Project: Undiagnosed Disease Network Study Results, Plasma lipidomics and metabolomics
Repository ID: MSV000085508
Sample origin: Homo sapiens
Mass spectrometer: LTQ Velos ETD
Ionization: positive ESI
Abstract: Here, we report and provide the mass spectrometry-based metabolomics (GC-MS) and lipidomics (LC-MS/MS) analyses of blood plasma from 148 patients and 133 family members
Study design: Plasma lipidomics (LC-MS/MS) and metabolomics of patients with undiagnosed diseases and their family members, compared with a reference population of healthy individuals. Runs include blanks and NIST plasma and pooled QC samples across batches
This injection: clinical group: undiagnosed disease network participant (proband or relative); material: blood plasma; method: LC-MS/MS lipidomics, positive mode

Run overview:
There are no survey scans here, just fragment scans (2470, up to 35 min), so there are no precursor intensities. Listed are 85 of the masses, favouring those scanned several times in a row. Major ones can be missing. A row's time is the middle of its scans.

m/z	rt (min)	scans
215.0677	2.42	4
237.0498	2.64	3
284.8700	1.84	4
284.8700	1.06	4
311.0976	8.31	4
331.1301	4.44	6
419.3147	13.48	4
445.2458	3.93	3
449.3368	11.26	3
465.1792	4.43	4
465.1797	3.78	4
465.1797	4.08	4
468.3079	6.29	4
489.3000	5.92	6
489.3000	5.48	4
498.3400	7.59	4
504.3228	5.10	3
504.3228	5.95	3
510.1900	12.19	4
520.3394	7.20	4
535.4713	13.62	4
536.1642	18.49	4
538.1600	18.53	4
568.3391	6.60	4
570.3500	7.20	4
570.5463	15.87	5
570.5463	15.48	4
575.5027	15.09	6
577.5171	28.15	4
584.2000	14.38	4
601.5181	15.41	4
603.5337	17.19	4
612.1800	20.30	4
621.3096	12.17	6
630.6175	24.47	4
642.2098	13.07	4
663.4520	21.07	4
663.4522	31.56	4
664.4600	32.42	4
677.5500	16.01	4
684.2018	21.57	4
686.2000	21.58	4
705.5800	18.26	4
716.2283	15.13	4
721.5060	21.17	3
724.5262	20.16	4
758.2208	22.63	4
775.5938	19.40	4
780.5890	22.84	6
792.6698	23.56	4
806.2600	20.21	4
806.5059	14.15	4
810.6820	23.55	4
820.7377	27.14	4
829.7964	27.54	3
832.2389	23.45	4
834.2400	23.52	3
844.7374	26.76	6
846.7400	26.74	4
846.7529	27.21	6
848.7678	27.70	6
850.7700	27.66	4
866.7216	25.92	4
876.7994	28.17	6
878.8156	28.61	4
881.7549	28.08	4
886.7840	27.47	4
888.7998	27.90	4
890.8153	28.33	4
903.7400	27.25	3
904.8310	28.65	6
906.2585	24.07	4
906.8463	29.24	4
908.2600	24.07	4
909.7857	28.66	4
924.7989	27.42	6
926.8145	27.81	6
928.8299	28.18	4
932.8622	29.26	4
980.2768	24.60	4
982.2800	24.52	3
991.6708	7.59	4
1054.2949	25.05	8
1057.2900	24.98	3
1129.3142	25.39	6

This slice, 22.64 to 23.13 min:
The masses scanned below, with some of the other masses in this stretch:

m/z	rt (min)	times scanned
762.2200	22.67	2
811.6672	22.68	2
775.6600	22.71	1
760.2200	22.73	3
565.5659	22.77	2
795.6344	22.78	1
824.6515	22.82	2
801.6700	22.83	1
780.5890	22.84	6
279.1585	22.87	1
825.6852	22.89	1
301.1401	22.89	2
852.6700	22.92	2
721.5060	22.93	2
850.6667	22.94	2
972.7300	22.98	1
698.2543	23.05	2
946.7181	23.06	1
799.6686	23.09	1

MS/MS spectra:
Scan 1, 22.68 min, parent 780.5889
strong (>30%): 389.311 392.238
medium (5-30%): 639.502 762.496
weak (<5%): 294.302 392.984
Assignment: Ion formula probably C45H83NO7P+.

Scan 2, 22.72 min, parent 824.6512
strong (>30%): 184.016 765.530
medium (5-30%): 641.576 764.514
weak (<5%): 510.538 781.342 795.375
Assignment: Probably PC O-40:4, C48H90NO7P, as [M+H]+. A better scan would help confirm this.
Annotated peaks:
- m/z 184.016 C7H7NO3P+

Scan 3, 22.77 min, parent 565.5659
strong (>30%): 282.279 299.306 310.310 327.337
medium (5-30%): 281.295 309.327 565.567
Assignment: [M+H]+ of C36H72N2O2; probably N-[2-(hexadecanoylamino)ethyl]octadecanamide, CCCCCCCCCCCCCCCCCC(=O)NCCNC(=O)CCCCCCCCCCCCCCC or a near isomer.
Annotated peaks:
- m/z 565.567 C36H73N2O2+ precursor
- m/z 327.337 C20H43N2O+
- m/z 310.310 C20H40NO+
- m/z 309.327 C20H41N2+
- m/z 299.306 C18H39N2O+
- m/z 282.279 C18H36NO+
- m/z 281.295 C18H37N2+

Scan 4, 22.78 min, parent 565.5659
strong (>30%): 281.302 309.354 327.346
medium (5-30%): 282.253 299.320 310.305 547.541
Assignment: Ion formula C36H73N2O2+; adduct and structure open. A better scan would help confirm this.

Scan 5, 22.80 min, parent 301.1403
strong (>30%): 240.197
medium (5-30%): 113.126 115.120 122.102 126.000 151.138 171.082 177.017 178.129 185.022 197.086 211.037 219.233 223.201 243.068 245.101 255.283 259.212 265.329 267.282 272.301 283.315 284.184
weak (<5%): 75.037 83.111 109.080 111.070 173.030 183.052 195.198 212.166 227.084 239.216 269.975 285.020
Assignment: Ion formula probably C16H22NaO4+. A better scan would help confirm this.

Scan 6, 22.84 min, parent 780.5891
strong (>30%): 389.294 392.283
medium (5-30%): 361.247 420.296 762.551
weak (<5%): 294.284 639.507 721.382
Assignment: Probably PE 40:3, C45H84NO8P, as [M+H-H2O]+.

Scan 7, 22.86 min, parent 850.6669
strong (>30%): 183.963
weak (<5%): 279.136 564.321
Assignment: Ion formula probably C50H93NO7P+. A better scan would help confirm this.

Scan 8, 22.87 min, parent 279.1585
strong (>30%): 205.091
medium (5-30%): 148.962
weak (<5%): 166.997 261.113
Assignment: Ion formula probably C16H23O4+. Some main peaks are unassigned, so the spectrum may be mixed.

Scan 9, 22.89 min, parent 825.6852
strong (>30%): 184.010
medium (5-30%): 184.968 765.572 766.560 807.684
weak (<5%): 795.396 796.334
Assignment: Ion formula probably C48H94N2O6P+. A better scan would help confirm this. Some main peaks are unassigned, so the spectrum may be mixed.

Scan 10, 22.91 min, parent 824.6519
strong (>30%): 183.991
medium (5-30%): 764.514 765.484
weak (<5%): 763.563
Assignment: Ion formula probably C48H91NO7P+. A better scan would help confirm this.

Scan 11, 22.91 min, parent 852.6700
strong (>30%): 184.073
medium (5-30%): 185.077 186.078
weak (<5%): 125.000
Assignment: A weak lead: PC O-42:5, C50H92NO7P, [M+H]+. The selected precursor is its M+2 isotope peak.

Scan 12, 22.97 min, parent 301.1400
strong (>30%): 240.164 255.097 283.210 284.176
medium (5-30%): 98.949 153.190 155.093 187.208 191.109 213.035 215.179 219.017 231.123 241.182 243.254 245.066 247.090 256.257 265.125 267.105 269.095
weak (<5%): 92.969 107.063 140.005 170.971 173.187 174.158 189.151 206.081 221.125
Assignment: Ion formula probably C16H22NaO4+. This ion alone may not settle the call.

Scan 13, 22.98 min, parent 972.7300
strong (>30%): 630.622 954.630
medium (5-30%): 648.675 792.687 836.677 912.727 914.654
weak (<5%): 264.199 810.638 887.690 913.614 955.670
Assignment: Ion formula probably C54H102NO13+.

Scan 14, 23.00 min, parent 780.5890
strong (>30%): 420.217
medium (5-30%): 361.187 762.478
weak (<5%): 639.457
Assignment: Ion formula probably C45H83NO7P+. A better scan would help confirm this.

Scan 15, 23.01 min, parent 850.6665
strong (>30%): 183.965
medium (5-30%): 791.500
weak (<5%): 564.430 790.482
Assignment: A weak lead: PC 42:3, C50H94NO8P, [M+H-H2O]+. A better scan would help confirm this.
Annotated peaks:
- m/z 183.965 C2H3NO7P+

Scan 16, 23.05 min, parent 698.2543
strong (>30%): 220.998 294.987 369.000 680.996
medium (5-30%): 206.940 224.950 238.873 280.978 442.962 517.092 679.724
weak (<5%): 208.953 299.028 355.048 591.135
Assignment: Likely siloxane background ion. A better scan would help confirm this.

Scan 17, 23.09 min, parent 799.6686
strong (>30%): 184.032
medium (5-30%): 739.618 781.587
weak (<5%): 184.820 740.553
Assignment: Ion C46H92N2O6P+, likely [M+H]+ of C46H91N2O6P; structure open. A better scan would help confirm this.

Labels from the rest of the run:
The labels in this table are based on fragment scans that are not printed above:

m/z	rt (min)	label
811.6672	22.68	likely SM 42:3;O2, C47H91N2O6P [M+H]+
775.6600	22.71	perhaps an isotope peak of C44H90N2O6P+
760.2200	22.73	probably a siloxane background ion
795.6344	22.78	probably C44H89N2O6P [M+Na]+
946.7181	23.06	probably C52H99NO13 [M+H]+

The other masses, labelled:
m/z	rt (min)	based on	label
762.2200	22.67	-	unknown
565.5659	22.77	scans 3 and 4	likely N-[2-(hexadecanoylamino)ethyl]octadecanamide or an isomer, C36H72N2O2 [M+H]+, usually a lab contaminant
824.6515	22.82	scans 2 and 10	likely PC O-40:4, C48H90NO7P [M+H]+
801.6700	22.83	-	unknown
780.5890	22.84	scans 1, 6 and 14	likely PE 40:3, C45H84NO8P [M+H-H2O]+
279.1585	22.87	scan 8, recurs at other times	tentatively C16H23O4+ (the spectrum may be mixed) (perhaps background, or a peak's tail)
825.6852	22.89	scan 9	tentatively C48H94N2O6P+ (the spectrum may be mixed)
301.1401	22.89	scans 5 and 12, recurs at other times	tentatively C16H22NaO4+ (perhaps background, or a peak's tail)
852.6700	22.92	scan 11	perhaps an isotope peak of C50H93NO7P+
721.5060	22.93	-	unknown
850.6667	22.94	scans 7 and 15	tentatively PC 42:3, C50H94NO8P [M+H-H2O]+
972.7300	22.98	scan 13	tentatively C54H102NO13+
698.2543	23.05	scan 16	probably a siloxane background ion
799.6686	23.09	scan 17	probably C46H91N2O6P [M+H]+